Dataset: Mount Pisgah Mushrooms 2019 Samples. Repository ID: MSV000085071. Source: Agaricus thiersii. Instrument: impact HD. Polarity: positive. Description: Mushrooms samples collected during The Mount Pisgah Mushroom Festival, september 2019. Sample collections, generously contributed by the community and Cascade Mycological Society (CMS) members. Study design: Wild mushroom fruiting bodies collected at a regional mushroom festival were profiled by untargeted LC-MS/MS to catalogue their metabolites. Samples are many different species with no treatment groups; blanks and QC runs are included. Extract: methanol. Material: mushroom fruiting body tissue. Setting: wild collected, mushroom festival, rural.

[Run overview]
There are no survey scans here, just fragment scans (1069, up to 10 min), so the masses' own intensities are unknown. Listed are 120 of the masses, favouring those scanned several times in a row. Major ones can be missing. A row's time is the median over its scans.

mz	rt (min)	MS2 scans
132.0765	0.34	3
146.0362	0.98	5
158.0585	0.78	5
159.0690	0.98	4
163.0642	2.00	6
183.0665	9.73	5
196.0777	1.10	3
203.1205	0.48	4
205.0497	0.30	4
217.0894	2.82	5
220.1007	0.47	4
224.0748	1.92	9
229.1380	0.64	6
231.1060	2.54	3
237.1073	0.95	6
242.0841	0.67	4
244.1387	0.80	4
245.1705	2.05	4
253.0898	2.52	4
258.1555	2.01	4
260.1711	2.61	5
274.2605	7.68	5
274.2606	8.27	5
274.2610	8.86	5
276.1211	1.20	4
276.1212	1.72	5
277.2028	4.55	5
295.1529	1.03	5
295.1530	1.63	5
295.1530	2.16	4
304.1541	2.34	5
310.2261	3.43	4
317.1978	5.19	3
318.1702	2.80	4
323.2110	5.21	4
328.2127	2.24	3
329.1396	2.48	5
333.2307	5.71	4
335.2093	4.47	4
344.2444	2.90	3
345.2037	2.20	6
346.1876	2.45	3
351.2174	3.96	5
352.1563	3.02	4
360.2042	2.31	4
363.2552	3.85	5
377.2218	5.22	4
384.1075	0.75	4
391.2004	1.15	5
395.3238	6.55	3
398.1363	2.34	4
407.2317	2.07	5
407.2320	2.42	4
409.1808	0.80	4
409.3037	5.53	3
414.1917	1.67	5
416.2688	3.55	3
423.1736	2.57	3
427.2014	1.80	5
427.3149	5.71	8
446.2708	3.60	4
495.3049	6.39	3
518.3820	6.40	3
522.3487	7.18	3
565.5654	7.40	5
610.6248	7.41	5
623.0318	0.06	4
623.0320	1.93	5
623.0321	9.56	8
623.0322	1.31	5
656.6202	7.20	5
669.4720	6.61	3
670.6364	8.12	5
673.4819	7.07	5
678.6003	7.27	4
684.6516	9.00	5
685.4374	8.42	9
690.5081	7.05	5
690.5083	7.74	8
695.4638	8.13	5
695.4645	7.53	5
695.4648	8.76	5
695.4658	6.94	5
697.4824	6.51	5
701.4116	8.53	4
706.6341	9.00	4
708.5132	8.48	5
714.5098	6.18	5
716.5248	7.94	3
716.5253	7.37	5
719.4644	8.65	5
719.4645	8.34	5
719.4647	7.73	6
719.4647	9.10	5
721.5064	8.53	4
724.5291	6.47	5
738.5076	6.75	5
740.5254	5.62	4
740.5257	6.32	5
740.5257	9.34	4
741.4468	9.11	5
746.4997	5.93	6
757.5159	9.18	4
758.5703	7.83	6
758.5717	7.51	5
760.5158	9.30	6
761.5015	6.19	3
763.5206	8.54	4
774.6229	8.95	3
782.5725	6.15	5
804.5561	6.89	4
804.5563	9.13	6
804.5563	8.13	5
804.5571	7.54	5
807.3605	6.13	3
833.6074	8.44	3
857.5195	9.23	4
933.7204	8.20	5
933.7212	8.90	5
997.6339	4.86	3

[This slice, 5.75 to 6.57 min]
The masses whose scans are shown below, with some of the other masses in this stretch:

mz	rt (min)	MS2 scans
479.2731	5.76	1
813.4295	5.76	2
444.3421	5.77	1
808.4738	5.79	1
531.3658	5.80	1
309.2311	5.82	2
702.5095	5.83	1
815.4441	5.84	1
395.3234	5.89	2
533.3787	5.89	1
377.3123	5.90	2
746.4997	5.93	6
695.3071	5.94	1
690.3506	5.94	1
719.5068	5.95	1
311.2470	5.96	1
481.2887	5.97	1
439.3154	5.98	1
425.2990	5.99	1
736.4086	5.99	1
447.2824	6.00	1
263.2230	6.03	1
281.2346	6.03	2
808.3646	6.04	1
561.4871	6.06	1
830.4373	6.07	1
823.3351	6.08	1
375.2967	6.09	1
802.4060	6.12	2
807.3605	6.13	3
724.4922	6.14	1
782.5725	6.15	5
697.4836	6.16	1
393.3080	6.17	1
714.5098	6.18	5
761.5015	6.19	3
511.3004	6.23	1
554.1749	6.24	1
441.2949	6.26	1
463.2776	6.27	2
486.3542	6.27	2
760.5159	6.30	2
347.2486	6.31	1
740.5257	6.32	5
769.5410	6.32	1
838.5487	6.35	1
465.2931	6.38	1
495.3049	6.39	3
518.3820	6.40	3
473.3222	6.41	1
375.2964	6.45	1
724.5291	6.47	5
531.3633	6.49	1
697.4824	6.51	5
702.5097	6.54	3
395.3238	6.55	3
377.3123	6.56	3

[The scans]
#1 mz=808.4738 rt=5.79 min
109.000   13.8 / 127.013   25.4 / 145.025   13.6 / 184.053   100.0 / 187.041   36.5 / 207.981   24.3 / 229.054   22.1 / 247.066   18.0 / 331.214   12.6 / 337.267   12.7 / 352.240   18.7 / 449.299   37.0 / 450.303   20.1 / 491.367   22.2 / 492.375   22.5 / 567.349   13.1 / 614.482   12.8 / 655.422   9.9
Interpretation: No confident match or formula.

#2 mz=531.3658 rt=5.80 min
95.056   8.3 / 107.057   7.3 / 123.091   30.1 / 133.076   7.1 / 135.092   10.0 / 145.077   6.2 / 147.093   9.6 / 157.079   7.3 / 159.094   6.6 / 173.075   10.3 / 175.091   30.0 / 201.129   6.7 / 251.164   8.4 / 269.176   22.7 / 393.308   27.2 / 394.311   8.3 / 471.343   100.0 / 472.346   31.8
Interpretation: Mass differences fit C2H4O2 to 471.343. Low-mass fragments fit 135.092 C8H11N2+, 133.076 C8H9N2+.

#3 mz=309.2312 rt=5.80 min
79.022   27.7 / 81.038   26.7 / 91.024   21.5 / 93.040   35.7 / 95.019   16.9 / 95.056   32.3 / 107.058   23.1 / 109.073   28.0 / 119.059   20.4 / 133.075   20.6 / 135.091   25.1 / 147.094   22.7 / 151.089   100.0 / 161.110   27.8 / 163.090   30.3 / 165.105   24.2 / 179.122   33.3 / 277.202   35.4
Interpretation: Low-mass fragments fit 135.091 C8H11N2+, 133.075 C8H9N2+.

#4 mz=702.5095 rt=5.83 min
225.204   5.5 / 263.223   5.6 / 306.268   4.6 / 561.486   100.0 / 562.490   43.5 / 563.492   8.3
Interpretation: [M+H]+ of PE 33:2, C38H72NO8P (rule-based lipid annotation).
Peaks:
  561.486 C36H65O4+
  263.223 C14H31O4+

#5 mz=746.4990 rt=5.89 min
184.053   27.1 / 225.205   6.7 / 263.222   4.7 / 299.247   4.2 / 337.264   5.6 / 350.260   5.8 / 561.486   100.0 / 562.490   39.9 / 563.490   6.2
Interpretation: Lipid: PS 33:2 (C39H72NO10P, [M+H]+).
Peaks:
  561.486 C36H65O4+
  263.222 C14H31O4+

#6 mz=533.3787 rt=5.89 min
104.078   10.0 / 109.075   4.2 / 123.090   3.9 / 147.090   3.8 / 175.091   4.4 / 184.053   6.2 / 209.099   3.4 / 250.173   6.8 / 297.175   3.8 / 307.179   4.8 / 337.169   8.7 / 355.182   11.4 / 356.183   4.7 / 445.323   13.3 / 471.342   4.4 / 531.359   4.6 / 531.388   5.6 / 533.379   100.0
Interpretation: Not annotated.

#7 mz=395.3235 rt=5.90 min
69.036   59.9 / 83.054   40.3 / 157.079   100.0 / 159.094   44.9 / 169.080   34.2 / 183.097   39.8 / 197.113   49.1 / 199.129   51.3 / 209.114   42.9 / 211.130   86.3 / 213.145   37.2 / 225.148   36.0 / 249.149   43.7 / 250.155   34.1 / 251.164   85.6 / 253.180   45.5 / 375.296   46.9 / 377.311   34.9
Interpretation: Mass differences fit H2O to 377.311.

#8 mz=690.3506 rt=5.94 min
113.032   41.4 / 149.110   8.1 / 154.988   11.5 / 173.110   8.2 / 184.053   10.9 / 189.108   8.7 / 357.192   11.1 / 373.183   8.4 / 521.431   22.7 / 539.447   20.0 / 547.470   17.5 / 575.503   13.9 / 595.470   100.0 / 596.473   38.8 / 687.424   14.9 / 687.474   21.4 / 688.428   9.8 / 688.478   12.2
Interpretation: Not annotated.

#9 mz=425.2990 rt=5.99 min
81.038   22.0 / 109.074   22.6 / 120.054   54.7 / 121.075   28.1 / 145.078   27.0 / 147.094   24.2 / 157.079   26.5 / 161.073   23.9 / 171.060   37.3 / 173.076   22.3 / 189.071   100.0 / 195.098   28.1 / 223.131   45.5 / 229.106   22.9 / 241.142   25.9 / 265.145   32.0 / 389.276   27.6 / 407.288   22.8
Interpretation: Mass differences fit H2O to 407.288, 2 H2O to 389.276.

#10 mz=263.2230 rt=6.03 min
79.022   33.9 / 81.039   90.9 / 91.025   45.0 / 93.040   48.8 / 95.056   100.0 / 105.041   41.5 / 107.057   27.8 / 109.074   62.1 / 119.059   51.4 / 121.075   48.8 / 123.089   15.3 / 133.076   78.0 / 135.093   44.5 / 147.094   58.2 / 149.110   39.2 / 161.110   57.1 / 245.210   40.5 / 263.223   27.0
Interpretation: Ion formula probably C14H31O4+. May be an in-source fragment. Much of the strong signal is not assigned to this ion.

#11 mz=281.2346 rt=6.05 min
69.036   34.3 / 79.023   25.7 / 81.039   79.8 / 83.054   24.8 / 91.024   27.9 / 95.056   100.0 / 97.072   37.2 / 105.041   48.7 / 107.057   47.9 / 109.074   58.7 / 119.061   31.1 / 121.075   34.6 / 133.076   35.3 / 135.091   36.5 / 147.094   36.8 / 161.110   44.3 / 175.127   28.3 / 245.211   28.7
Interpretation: Low-mass fragments fit 135.091 C8H11N2+.

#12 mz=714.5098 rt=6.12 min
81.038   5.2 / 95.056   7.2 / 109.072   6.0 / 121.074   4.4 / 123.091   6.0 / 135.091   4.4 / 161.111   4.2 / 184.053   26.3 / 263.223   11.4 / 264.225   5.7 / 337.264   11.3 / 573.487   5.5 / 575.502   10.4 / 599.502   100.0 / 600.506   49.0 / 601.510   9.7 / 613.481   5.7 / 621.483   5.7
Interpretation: C39H73NO8P+; most likely C39H72NO8P as [M+H]+. No structure assigned.
Peaks:
  621.483 C34H70O7P+ loss of C5H3NO
  575.502 C37H67O4+
  573.487 C37H65O4+
  263.223 C14H31O4+

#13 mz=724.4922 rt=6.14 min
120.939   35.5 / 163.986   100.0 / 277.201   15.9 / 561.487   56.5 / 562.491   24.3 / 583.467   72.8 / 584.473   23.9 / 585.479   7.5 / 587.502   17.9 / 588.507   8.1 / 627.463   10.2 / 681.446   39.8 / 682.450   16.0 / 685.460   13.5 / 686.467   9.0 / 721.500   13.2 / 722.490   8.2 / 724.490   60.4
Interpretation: Ion formula probably C38H72NNaO8P+.
Peaks:
  724.490 precursor
  681.446 C36H67NaO8P+ loss of C2H5N
  587.502 C36H68NaO4+
  583.467 C36H64NaO4+
  277.201 C14H29O5+

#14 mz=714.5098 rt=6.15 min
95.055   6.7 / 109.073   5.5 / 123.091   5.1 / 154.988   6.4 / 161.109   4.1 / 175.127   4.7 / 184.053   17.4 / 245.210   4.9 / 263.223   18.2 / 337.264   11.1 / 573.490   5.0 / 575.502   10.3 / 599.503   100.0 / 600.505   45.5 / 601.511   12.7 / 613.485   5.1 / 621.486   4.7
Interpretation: Ion formula probably C39H73NO8P+.
Peaks:
  621.486 C34H70O7P+ loss of C5H3NO
  613.485 C39H65O5+
  575.502 C37H67O4+
  573.490 C37H65O4+
  263.223 C14H31O4+
  245.210 C14H29O3+

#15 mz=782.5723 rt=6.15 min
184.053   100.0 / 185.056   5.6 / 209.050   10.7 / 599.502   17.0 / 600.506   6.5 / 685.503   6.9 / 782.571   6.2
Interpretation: Ion formula probably C44H81NO8P+. Another ion of the same compound would help confirm this.
Peaks:
  782.571 precursor
  599.502 C39H67O4+

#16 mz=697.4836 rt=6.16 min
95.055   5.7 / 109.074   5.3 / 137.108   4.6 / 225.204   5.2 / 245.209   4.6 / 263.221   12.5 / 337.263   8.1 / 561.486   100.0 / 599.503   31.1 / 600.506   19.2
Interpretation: Likely the lipid PA 36:4 (C39H69O8P, [M+H]+).
Peaks:
  599.503 C39H67O4+ loss of H3PO4
  561.486 C36H65O4+
  263.221 C14H31O4+

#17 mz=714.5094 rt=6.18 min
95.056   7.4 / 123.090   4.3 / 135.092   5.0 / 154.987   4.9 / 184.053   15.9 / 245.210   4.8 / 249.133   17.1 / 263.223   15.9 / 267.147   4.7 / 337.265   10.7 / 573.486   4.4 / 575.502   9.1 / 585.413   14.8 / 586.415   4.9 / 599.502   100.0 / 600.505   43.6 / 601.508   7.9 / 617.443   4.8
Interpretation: Appears at about the same time as scan 16, and together they fit one molecule, C39H69O8P, as [M+H]+ there and [M+NH4]+ here. The ion is then C39H73NO8P+.
Peaks:
  575.502 C37H67O4+
  573.486 C37H65O4+
  263.223 C17H29NO+•
  245.210 C14H29O3+

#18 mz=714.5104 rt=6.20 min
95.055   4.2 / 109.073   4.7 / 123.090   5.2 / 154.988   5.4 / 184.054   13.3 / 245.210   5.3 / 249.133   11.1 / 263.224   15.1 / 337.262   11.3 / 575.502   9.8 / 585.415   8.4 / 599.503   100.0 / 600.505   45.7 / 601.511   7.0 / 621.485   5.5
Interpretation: Comes out with scan 16, and the two masses fit one molecule, C39H69O8P, as [M+H]+ there and [M+NH4]+ here. So this ion is probably C39H73NO8P+.
Peaks:
  621.485 C34H70O7P+ loss of C5H3NO
  575.502 C37H67O4+
  337.262 C20H35NO3+•
  263.224 C17H29NO+•

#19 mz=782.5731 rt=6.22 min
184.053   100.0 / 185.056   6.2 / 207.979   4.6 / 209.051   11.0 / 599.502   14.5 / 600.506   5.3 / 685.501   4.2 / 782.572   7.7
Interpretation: Tentatively the lipid PC 36:4 (C44H80NO8P, [M+H]+). Another ion of the same compound would help confirm this.
Peaks:
  782.572 precursor
  599.502 C39H67O4+

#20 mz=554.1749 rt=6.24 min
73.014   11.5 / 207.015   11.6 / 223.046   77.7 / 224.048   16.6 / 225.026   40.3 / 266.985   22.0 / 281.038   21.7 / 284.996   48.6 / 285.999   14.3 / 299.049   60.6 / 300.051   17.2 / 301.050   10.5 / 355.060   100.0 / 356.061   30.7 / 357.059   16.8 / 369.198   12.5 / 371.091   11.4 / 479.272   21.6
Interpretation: No annotation.

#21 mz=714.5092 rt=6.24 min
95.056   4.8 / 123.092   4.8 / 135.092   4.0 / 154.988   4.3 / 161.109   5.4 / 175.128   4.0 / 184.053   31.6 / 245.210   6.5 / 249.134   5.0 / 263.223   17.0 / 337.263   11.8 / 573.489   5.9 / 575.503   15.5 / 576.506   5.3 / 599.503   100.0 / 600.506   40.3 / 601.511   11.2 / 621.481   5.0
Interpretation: Elutes with scan 16, and together they fit one molecule, C39H69O8P, as [M+H]+ there and [M+NH4]+ here. So this ion is probably C39H73NO8P+.
Peaks:
  575.503 C37H67O4+
  573.489 C37H65O4+
  263.223 C14H31O4+
  245.210 C14H29O3+

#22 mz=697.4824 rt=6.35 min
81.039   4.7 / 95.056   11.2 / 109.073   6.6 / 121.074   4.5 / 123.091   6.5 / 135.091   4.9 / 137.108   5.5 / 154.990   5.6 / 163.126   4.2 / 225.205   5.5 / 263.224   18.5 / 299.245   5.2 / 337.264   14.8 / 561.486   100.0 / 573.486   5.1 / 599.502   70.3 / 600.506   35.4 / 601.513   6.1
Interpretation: Likely the lipid PA 36:4 (C39H69O8P, [M+H]+).
Peaks:
  599.502 C39H67O4+ loss of H3PO4
  573.486 C37H65O4+
  561.486 C36H65O4+
  154.990 C6H4O3P+

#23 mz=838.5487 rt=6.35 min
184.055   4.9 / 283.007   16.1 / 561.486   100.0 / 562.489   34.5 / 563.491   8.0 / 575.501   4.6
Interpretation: Level 3: PI 33:2 | C42H77O13P | [M+NH4]+.
Peaks:
  575.501 C37H67O4+
  561.486 C36H65O4+
  283.007 C4H12O12P+

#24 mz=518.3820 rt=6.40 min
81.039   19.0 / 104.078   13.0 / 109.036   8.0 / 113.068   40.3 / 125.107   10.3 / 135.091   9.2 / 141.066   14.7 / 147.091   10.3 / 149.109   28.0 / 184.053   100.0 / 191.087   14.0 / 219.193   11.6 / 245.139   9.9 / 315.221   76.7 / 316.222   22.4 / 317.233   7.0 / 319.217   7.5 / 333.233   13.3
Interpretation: Low-mass fragments fit 147.091 C9H11N2+, 135.091 C8H11N2+, 125.107 C7H13N2+.

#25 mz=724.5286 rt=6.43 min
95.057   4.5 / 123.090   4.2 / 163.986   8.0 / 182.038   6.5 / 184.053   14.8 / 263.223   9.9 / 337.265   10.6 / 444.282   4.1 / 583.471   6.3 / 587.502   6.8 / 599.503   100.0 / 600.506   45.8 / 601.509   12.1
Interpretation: Ion formula probably C41H75NO7P+.
Peaks:
  599.503 C39H67O4+
  587.502 C38H67O4+
  263.223 C14H31O4+

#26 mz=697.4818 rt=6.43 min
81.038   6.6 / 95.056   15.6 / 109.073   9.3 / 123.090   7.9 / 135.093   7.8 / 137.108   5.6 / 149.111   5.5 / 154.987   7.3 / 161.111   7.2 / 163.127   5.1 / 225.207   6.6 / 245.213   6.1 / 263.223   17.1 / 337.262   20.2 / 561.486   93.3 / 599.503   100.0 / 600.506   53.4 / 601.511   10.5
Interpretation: Likely the lipid PA 36:4 (C39H69O8P, [M+H]+).
Peaks:
  599.503 C39H67O4+ loss of H3PO4
  561.486 C36H65O4+
  263.223 C14H31O4+

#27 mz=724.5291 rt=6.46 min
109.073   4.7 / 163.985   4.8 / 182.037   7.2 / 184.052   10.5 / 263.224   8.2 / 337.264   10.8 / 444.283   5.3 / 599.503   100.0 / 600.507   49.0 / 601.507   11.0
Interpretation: Ion formula probably C41H75NO7P+.
Peaks:
  599.503 C39H67O4+

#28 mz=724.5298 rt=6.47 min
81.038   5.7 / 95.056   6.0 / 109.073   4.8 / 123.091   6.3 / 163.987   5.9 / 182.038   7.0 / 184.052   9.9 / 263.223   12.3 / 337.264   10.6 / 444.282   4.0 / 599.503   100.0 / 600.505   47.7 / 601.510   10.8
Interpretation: Ion formula probably C41H75NO7P+.
Peaks:
  599.503 C39H67O4+
  263.223 C14H31O4+

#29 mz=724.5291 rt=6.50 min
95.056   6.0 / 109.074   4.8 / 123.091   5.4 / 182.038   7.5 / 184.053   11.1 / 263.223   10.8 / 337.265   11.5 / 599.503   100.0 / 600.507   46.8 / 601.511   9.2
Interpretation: Ion formula probably C41H75NO7P+.
Peaks:
  599.503 C39H67O4+
  263.223 C14H31O4+

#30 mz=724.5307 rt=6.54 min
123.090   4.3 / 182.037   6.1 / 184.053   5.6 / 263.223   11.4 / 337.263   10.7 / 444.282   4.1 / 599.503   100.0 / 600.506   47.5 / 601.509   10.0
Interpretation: Ion formula probably C41H75NO7P+.
Peaks:
  599.503 C39H67O4+
  263.223 C14H31O4+

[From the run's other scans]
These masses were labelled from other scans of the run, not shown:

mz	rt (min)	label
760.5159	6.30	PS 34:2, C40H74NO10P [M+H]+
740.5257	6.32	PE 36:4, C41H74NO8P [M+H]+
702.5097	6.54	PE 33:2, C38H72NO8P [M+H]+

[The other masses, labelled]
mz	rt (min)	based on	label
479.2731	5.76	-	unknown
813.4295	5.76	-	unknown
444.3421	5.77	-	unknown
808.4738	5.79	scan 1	unknown
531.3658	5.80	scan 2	unknown
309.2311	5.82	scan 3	unknown
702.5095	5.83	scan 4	PE 33:2, C38H72NO8P [M+H]+
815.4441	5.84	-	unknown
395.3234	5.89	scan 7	unknown
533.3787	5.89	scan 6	unknown
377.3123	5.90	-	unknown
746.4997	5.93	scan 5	PS 33:2, C39H72NO10P [M+H]+
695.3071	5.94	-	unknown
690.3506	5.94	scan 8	unknown
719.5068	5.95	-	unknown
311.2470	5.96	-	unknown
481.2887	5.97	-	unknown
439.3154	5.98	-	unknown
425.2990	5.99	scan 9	unknown
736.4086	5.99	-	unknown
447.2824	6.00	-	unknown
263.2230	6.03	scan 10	tentatively C14H31O4+ (the spectrum may be mixed)
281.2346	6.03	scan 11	unknown
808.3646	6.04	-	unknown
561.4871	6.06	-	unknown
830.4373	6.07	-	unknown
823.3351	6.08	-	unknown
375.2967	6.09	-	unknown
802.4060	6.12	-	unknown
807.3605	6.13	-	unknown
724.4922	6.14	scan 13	tentatively C38H72NNaO8P+
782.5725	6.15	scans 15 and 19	tentatively PC 36:4, C44H80NO8P [M+H]+
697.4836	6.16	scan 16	likely PA 36:4, C39H69O8P [M+H]+
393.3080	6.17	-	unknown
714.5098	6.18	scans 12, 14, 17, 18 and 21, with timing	probably [M+NH4]+ of the molecule that gives 697.4836 (likely PA 36:4)
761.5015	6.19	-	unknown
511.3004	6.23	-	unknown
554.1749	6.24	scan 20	unknown
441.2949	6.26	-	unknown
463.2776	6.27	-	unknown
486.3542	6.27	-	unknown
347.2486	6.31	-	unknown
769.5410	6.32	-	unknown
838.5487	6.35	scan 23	PI 33:2, C42H77O13P [M+NH4]+
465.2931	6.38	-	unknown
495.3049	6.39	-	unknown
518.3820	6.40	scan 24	unknown
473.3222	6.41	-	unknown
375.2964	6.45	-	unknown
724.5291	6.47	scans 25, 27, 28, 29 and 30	tentatively C41H75NO7P+
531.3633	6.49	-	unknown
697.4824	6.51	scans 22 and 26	likely PA 36:4, C39H69O8P [M+H]+
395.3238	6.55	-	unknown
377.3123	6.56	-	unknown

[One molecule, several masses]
- At 6.16 min, 2 masses probably come from one molecule, likely PA 36:4 (C39H69O8P): 697.4836 [M+H]+ and 714.5098 [M+NH4]+.